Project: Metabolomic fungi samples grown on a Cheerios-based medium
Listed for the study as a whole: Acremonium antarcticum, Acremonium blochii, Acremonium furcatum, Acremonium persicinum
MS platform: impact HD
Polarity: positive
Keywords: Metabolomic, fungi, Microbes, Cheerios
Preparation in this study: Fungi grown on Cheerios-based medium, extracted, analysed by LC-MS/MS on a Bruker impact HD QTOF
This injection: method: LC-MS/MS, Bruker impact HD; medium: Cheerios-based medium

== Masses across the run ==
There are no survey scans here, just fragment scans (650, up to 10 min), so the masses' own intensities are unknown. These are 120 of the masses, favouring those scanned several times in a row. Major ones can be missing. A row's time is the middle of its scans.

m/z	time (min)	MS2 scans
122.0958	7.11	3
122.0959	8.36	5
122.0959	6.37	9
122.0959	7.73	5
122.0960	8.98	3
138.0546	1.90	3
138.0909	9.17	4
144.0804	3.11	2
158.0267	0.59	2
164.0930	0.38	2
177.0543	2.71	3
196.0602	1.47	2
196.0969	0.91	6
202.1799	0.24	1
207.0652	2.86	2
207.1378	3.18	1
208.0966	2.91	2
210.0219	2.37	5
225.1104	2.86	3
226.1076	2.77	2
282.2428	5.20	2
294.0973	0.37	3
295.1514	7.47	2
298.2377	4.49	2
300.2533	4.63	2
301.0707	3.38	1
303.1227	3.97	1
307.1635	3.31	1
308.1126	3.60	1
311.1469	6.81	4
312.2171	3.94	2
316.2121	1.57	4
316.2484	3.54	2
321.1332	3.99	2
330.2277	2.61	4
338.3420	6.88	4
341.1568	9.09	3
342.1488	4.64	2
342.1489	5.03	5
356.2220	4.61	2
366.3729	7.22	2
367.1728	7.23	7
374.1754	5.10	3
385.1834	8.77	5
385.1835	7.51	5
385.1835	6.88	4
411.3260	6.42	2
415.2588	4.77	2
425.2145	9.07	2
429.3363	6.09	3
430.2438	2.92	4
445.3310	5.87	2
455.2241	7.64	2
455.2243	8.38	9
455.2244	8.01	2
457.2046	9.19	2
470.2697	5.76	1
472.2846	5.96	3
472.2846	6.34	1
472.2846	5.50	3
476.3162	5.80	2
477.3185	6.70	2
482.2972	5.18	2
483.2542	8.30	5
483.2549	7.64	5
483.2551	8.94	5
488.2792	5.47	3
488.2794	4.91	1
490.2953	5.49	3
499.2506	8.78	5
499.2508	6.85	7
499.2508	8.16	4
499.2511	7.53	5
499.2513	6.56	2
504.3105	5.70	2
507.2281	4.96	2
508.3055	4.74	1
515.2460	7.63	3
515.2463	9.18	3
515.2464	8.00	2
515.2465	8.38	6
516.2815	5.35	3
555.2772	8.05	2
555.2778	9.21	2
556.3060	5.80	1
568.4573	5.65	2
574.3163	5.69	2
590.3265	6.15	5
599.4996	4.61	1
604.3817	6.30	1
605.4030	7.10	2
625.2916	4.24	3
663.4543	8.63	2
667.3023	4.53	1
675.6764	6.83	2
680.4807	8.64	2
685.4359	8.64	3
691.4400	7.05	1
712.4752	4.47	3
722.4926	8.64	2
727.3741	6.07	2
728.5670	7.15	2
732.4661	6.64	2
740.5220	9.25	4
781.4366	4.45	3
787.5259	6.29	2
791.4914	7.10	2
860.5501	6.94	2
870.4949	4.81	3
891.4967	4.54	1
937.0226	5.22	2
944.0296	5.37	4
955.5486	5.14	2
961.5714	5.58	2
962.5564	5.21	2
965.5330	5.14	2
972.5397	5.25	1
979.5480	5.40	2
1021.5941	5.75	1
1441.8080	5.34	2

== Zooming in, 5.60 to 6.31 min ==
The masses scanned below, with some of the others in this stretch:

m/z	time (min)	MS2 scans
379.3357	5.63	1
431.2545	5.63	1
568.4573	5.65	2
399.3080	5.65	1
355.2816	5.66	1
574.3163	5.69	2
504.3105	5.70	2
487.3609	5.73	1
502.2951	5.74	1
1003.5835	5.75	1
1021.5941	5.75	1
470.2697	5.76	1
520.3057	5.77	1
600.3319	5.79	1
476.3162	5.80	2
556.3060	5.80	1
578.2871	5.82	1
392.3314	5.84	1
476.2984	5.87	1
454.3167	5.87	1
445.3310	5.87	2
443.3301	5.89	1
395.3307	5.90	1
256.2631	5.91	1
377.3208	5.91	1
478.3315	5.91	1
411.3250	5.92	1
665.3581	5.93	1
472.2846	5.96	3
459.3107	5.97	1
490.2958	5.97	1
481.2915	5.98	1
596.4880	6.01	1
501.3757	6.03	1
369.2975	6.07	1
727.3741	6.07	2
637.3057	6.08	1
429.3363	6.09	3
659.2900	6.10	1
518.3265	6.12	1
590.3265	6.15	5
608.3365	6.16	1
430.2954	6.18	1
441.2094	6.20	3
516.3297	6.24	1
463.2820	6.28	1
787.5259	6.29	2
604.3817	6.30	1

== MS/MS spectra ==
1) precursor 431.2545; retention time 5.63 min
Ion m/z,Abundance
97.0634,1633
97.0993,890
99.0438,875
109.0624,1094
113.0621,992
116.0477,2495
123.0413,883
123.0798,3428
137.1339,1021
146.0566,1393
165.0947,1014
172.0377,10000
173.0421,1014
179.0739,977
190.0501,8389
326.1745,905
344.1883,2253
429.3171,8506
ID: No confident match or formula.

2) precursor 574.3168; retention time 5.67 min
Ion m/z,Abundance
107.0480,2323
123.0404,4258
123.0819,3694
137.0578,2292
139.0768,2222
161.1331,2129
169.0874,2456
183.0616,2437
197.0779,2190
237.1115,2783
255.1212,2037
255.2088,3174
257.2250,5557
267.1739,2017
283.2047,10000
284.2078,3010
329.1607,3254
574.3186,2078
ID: By mass alone: 161.1331 C12H17+.

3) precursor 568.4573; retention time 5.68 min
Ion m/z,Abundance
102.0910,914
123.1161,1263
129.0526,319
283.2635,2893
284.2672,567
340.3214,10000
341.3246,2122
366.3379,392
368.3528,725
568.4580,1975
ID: C33H62NO6+; most likely C33H61NO6 as [M+H]+. No structure assigned. This scan alone may not settle the call. Confidence 0.79.
Peaks: 102.0910 C5H12NO+; 123.1161 C9H15+; 283.2635 C18H35O2+; 340.3214 C21H42NO2+; 368.3528 C23H46NO2+; 568.4580 precursor
Chance of each structure for C33H61NO6 [M+H]+: CCCCCCCCCCCCCCCCCC(=O)OCCN1C(C)(C)CC(OC(=O)CCC(=O)O)CC1(C)C (in silico) 15%; none of these 85%

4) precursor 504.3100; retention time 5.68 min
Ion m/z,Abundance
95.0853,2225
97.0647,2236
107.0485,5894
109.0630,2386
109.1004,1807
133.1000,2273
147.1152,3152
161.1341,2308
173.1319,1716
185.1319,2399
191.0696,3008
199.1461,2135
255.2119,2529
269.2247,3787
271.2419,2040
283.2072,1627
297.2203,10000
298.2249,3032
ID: By mass alone: 173.1319 C13H17+, 95.0853 C7H11+.

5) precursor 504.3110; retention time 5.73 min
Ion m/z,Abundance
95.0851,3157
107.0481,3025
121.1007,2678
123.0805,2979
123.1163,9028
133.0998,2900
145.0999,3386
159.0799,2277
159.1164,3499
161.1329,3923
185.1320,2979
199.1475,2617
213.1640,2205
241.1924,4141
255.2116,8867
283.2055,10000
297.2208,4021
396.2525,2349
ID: By mass alone: 161.1329 C12H17+, 159.1164 C12H15+, 123.1163 C9H15+, 121.1007 C9H13+, 95.0851 C7H11+.

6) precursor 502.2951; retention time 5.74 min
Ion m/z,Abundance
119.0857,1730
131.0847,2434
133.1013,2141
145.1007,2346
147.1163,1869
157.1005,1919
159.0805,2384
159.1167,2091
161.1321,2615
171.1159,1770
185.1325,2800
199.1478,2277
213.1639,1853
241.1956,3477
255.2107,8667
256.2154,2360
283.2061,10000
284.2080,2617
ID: By mass alone: 161.1321 C12H17+, 159.1167 C12H15+, 157.1005 C12H13+, 147.1163 C11H15+, 145.1007 C11H13+, 133.1013 C10H13+, 119.0857 C9H11+. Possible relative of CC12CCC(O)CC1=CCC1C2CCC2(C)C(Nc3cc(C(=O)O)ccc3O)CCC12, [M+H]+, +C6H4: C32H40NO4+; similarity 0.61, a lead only.

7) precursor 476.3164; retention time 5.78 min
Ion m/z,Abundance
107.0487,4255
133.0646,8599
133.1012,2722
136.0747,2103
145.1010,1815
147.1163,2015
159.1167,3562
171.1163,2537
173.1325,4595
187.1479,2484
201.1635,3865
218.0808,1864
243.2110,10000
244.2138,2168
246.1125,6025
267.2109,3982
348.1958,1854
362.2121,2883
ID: Candidate ion formulas, none certain: C31H42NO3+, score 0.79; C28H46NO3S+, score 0.08. The first would be C31H41NO3 as [M+H]+. If C31H42NO3+: assigned ions: 362.2121 C24H28NO2+, 348.1958 C23H26NO2+, 267.2109 C20H27+, 246.1125 C14H16NO3+, 243.2110 C18H27+, 218.0808 C12H12NO3+, 201.1635 C15H21+, 187.1479 C14H19+, 173.1325 C13H17+, 171.1163 C13H15+, 159.1167 C12H15+, 147.1163 C11H15+, 145.1010 C11H13+, 136.0747 C8H10NO+, 133.1012 C10H13+, 133.0646 C9H9O+, 107.0487 C7H7O+.

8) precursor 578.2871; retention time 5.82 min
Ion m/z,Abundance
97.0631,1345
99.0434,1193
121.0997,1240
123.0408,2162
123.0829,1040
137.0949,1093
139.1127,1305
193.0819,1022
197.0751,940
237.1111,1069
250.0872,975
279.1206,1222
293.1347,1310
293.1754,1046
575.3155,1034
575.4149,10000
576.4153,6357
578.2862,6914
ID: By mass alone: 139.1127 C9H15O+.

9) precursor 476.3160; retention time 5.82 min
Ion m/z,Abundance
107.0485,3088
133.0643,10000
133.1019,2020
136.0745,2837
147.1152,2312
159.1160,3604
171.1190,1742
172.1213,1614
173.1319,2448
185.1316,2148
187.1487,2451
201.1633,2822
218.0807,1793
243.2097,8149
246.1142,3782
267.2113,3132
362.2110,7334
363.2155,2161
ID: By mass alone: 173.1319 C13H17+, 133.1019 C10H13+. Candidate ion formulas, none certain: C28H46NO3S+, score 0.13.

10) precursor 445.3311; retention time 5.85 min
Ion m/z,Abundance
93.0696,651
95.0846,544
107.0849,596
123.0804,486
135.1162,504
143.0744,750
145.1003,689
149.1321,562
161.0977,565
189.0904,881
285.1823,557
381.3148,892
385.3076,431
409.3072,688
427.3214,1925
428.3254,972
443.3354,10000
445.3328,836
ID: C28H45O4+; most likely C28H44O4 as [M+H]+. No structure assigned. Much of the strong signal is not assigned to this ion.

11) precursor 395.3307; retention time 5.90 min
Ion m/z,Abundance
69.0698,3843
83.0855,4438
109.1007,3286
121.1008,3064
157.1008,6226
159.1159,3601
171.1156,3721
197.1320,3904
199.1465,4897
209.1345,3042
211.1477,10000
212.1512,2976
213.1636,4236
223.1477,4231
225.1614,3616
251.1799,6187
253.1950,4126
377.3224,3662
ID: Ion formula C28H43O+; adduct and structure open. Confidence 1.00. Likely class: Steroids and steroid derivatives.
Peaks: 69.0698 C5H9+; 83.0855 C6H11+; 109.1007 C8H13+; 121.1008 C9H13+; 157.1008 C12H13+; 159.1159 C12H15+; 171.1156 C13H15+; 197.1320 C15H17+; 199.1465 C15H19+; 211.1477 C16H19+; 213.1636 C16H21+; 223.1477 C17H19+; 225.1614 C17H21+; 251.1799 C19H23+; 253.1950 C19H25+; 377.3224 C28H41+ (loss of H2O)
Chance of each structure: Cerevisterol, CC(C)C(C)C=CC(C)C1CCC2C3=CC(O)C4(O)CC(O)CCC4(C)C3CCC21C as [M+H-2H2O]+ 17%; ergosta-5,7,22,24(28)-tetraen-3beta-ol, C=C(C=CC(C)C1CCC2C3=CC=C4CC(O)CCC4(C)C3CCC21C)C(C)C as [M+H]+ 14%; 2beta,3beta,12alpha-trihydroxyergosta-7,22-diene, CC(C)C(C)C=CC(C)C1CCC2C3=CCC4CC(O)C(O)CC4(C)C3CC(O)C21C as [M+H-2H2O]+ 6%; none of these 63%

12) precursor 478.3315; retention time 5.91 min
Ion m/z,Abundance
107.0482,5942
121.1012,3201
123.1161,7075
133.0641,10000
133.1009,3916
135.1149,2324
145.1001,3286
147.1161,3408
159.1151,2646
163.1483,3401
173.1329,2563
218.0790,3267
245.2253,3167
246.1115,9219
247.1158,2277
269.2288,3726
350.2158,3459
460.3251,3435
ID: By mass alone: 173.1329 C13H17+, 163.1483 C12H19+, 133.1009 C10H13+, 121.1012 C9H13+. Candidate ion formulas, none certain: C28H48NO3S+, score 0.27.

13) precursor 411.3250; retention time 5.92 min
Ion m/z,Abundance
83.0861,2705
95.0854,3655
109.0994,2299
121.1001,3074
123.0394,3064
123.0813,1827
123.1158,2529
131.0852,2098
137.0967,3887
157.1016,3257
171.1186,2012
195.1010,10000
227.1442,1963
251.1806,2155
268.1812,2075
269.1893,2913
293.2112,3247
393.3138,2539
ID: Tentative composition C28H43O2+. Confidence 0.73.
Peaks: 83.0861 C6H11+; 95.0854 C7H11+; 121.1001 C9H13+; 123.1158 C9H15+; 131.0852 C10H11+; 137.0967 C9H13O+; 157.1016 C12H13+; 227.1442 C16H19O+; 251.1806 C19H23+; 269.1893 C19H25O+; 393.3138 C28H41O+ (loss of H2O)

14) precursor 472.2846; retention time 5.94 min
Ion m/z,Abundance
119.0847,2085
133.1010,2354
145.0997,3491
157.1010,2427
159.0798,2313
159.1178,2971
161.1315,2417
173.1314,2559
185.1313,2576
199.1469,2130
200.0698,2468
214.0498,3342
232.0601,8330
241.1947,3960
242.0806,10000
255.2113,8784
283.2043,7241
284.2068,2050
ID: By mass alone: 157.1010 C12H13+, 133.1010 C10H13+. Candidate ion formulas, none certain: C23H42N3O5S+, score 0.45.

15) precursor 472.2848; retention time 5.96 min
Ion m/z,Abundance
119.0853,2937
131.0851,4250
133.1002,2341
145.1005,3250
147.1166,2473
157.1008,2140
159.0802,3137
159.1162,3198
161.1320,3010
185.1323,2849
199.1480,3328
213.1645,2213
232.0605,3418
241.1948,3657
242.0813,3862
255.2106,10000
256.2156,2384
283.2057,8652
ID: By mass alone: 161.1320 C12H17+, 159.1162 C12H15+, 157.1008 C12H13+, 147.1166 C11H15+, 145.1005 C11H13+, 131.0851 C10H11+, 119.0853 C9H11+. Candidate ion formulas, none certain: C23H42N3O5S+, score 0.11.

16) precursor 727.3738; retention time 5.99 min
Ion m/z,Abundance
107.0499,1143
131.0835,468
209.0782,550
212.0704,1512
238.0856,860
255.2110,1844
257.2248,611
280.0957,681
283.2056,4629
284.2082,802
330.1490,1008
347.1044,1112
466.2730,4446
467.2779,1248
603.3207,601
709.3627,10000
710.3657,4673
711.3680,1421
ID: Losses from the precursor: H2O to 709.3627. Candidate ion formulas, none certain: C46H51N2O6+, score 0.70. The first would be C46H50N2O6 as [M+H]+. If C46H51N2O6+: fragments: 709.3627 C46H49N2O5+, 466.2730 C32H36NO2+, 330.1490 C22H20NO2+, 283.2056 C20H27O+, 280.0957 C17H14NO3+, 257.2248 C19H29+, 255.2110 C19H27+, 238.0856 C15H12NO2+, 212.0704 C13H10NO2+, 107.0499 C7H7O+.

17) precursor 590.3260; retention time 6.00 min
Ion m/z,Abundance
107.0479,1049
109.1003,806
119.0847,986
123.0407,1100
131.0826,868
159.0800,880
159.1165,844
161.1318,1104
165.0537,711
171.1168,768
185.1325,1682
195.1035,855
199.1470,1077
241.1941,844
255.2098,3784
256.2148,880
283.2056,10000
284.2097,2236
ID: By mass alone: 171.1168 C13H15+, 161.1318 C12H17+, 159.1165 C12H15+.

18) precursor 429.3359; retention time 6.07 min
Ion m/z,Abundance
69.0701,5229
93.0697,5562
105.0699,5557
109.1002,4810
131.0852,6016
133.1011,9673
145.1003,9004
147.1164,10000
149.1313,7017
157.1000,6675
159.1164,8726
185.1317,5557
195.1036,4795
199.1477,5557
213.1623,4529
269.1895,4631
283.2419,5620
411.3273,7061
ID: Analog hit: 1beta,3alpha,7alpha-Trihydroxy-5beta-cholan-24-oic Acid | CC(CCC(=O)O)C1CCC2C3C(O)CC4CC(O)CC(O)C4(C)C3CCC12C | [M+H-2H2O]+ | delta +56.0626 | +C4H8. (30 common, 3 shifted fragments) Ion formula C28H45O3+. The scaffold is a hypothesis.
Peaks: 105.0699 C8H9+; 109.1002 C8H13+; 131.0852 C10H11+; 133.1011 C10H13+; 145.1003 C11H13+; 147.1164 C11H15+; 149.1313 C11H17+; 157.1000 C12H13+; 159.1164 C12H15+; 185.1317 C14H17+; 199.1477 C15H19+; 213.1623 C16H21+; 283.2419 C21H31+; 411.3273 C28H43O2+ (loss of H2O)

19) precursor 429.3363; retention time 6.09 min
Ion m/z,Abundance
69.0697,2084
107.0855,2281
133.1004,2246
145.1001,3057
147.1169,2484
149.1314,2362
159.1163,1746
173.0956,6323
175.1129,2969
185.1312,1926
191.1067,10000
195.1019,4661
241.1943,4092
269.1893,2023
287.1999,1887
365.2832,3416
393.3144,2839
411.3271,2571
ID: Ion formula C28H45O3+; adduct and structure open. Confidence 1.00.
Peaks: 69.0697 C5H9+; 107.0855 C8H11+; 133.1004 C10H13+; 145.1001 C11H13+; 147.1169 C11H15+; 149.1314 C11H17+; 159.1163 C12H15+; 173.0956 C12H13O+; 185.1312 C14H17+; 191.1067 C12H15O2+; 195.1019 C11H15O3+; 241.1943 C18H25+; 269.1893 C19H25O+; 287.1999 C19H27O2+; 365.2832 C26H37O+; 393.3144 C28H41O+ (loss of 2 H2O); 411.3271 C28H43O2+ (loss of H2O)

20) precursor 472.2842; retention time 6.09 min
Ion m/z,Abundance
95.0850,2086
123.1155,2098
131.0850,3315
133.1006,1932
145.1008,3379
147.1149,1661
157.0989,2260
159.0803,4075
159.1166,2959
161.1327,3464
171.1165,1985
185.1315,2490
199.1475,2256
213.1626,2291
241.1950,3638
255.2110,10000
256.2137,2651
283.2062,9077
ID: By mass alone: 171.1165 C13H15+, 161.1327 C12H17+, 159.1166 C12H15+, 145.1008 C11H13+, 133.1006 C10H13+, 131.0850 C10H11+, 95.0850 C7H11+.

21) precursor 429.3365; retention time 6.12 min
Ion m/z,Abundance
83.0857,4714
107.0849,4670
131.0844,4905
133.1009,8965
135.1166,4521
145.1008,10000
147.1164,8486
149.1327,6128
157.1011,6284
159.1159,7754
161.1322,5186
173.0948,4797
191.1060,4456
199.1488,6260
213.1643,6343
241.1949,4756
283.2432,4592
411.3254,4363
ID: C28H45O3+; most likely C28H44O3 as [M+H]+. No structure assigned. Confidence 0.74. Likely class: Steroids and steroid derivatives.
Peaks: 83.0857 C6H11+; 107.0849 C8H11+; 131.0844 C10H11+; 133.1009 C10H13+; 135.1166 C10H15+; 145.1008 C11H13+; 147.1164 C11H15+; 149.1327 C11H17+; 157.1011 C12H13+; 159.1159 C12H15+; 161.1322 C12H17+; 173.0948 C12H13O+; 191.1060 C12H15O2+; 199.1488 C15H19+; 213.1643 C16H21+; 241.1949 C18H25+; 283.2432 C21H31+; 411.3254 C28H43O2+ (loss of H2O)

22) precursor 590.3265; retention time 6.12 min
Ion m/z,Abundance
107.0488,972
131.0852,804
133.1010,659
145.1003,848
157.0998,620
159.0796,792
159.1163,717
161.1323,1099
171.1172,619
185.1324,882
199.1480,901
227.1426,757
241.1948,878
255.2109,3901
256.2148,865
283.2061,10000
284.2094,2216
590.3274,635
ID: By mass alone: 171.1172 C13H15+, 161.1323 C12H17+, 159.1163 C12H15+, 133.1010 C10H13+, 131.0852 C10H11+.

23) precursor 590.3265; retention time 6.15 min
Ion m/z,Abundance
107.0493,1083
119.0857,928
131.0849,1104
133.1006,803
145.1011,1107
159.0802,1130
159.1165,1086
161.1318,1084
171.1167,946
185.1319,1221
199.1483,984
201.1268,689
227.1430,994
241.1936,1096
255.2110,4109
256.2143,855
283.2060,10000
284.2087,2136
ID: By mass alone: 171.1167 C13H15+, 161.1318 C12H17+, 159.1165 C12H15+, 145.1011 C11H13+, 133.1006 C10H13+, 131.0849 C10H11+, 119.0857 C9H11+.

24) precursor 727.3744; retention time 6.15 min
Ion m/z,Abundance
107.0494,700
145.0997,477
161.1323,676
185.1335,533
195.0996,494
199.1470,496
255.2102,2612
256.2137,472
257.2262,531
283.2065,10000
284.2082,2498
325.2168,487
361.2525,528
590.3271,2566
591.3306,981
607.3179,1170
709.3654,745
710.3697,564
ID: By mass alone: 161.1323 C12H17+. Candidate ion formulas, none certain: C46H51N2O6+, score 0.20.

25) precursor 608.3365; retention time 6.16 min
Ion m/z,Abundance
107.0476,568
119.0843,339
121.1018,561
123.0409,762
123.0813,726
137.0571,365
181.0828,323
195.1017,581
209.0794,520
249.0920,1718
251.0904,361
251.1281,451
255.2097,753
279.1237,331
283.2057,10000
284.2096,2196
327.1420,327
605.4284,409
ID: By mass alone: 121.1018 C9H13+.

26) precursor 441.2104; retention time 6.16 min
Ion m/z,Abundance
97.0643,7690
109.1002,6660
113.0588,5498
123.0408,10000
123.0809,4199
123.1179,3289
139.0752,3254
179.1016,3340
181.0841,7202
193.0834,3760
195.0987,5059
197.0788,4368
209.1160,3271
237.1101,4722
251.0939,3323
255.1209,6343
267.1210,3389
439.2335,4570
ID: C20H34NaO9+; most likely C20H34O9 as [M+Na]+. No structure assigned. This scan alone may not settle the call. Confidence 0.78.
Peaks: 97.0643 C6H9O+; 109.1002 C8H13+; 113.0588 C6H9O2+; 139.0752 C8H11O2+; 193.0834 C9H14NaO3+; 195.0987 C9H16NaO3+

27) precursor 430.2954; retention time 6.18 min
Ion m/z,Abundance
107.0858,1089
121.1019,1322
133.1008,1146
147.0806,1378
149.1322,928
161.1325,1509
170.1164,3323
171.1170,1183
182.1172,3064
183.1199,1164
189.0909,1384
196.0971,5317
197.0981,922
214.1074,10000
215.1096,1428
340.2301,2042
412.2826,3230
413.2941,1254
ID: C26H39NO4, [M+H]+: CCC(C)c1c(O)c(C(=O)C2C3C(C)CC(C)CC3C=CC2C2(C)OC2C)c(O)n1C or an isomer (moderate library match).
Peaks: 107.0858 C8H11+; 121.1019 C9H13+; 161.1325 C12H17+; 170.1164 C9H16NO2+; 182.1172 C10H16NO2+; 196.0971 C10H14NO3+; 214.1074 C10H16NO4+; 412.2826 C26H38NO3+ (loss of H2O)

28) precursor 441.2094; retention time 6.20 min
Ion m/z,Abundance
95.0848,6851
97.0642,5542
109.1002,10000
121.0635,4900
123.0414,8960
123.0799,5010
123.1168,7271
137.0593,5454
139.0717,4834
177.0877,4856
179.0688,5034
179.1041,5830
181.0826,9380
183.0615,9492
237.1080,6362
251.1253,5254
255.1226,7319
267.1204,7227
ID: C20H34NaO9+; most likely C20H34O9 as [M+Na]+. No structure assigned. This scan alone may not settle the call. Confidence 0.80.
Peaks: 95.0848 C7H11+; 97.0642 C6H9O+; 109.1002 C8H13+; 121.0635 C8H9O+; 123.1168 C9H15+; 137.0593 C8H9O2+; 139.0717 C6H12NaO2+; 177.0877 C9H14NaO2+; 179.1041 C9H16NaO2+; 181.0826 C8H14NaO3+; 183.0615 C7H12NaO4+; 237.1080 C11H18NaO4+; 255.1226 C13H19O5+

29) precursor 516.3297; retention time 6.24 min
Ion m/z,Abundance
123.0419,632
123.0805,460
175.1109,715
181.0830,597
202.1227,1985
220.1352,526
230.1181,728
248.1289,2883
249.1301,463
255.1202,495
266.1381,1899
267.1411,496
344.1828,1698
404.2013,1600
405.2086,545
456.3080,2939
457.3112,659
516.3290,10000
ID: C28H47NNaO6+; most likely C28H47NO6 as [M+Na]+. No structure assigned. Confidence 0.91.
Peaks: 175.1109 C12H15O+; 181.0830 C8H14NaO3+; 202.1227 C13H16NO+; 230.1181 C14H16NO2+; 248.1289 C14H18NO3+; 266.1381 C14H20NO4+; 344.1828 C18H27NNaO4+; 404.2013 C20H31NNaO6+; 456.3080 C26H43NNaO4+ (loss of C2H4O2); 516.3290 precursor

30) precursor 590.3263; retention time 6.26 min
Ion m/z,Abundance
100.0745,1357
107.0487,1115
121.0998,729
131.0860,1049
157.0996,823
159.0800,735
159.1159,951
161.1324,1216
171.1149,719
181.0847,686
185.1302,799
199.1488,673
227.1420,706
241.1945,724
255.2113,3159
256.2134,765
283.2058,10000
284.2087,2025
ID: By mass alone: 161.1324 C12H17+, 131.0860 C10H11+.

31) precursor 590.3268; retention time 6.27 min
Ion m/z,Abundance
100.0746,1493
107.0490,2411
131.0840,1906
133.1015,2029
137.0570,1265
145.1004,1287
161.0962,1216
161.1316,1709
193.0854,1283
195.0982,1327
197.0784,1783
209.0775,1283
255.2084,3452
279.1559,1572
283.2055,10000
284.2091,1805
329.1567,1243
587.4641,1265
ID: By mass alone: 145.1004 C11H13+, 133.1015 C10H13+.

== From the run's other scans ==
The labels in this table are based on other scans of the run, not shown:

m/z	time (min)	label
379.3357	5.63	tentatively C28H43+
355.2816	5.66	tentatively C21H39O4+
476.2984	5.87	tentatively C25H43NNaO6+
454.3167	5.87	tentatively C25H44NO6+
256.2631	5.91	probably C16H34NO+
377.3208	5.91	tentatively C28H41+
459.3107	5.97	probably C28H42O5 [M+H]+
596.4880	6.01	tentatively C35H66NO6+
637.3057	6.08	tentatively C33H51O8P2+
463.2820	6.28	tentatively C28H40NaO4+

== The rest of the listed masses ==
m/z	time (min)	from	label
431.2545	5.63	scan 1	no label
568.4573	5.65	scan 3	probably C33H61NO6 [M+H]+
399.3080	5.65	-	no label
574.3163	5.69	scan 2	no label
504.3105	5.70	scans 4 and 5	no label
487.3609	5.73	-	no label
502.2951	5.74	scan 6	no label
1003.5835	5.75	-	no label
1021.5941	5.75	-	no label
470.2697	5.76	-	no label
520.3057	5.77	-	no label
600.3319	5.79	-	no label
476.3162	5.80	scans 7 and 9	no label
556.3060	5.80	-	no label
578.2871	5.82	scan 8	no label
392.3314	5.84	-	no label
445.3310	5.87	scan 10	probably C28H44O4 [M+H]+ (the spectrum may be mixed)
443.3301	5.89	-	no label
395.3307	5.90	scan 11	C28H43O+
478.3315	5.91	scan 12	no label
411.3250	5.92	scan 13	tentatively C28H43O2+
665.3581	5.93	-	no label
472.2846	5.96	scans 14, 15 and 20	no label
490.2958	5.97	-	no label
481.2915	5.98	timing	probably [M+Na]+ of the molecule that gives 459.3107 (C28H42O5)
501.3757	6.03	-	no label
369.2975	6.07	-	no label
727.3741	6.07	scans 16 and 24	no label
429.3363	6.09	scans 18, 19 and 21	probably C28H44O3 [M+H]+
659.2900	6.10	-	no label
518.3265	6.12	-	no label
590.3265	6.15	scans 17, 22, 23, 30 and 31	no label
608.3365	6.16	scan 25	no label
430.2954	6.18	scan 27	tentatively CCC(C)c1c(O)c(C(=O)C2C3C(C)CC(C)CC3C=CC2C2(C)OC2C)c(O)n1C or an isomer, C26H39NO4 [M+H]+
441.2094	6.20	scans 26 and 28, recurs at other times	probably C20H34O9 [M+Na]+ (perhaps background, or a peak's tail)
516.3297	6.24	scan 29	probably C28H47NO6 [M+Na]+
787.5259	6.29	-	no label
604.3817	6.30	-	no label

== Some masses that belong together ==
- At 5.97 min, 2 masses probably come from one molecule, C28H42O5: 459.3107 [M+H]+ and 481.2915 [M+Na]+.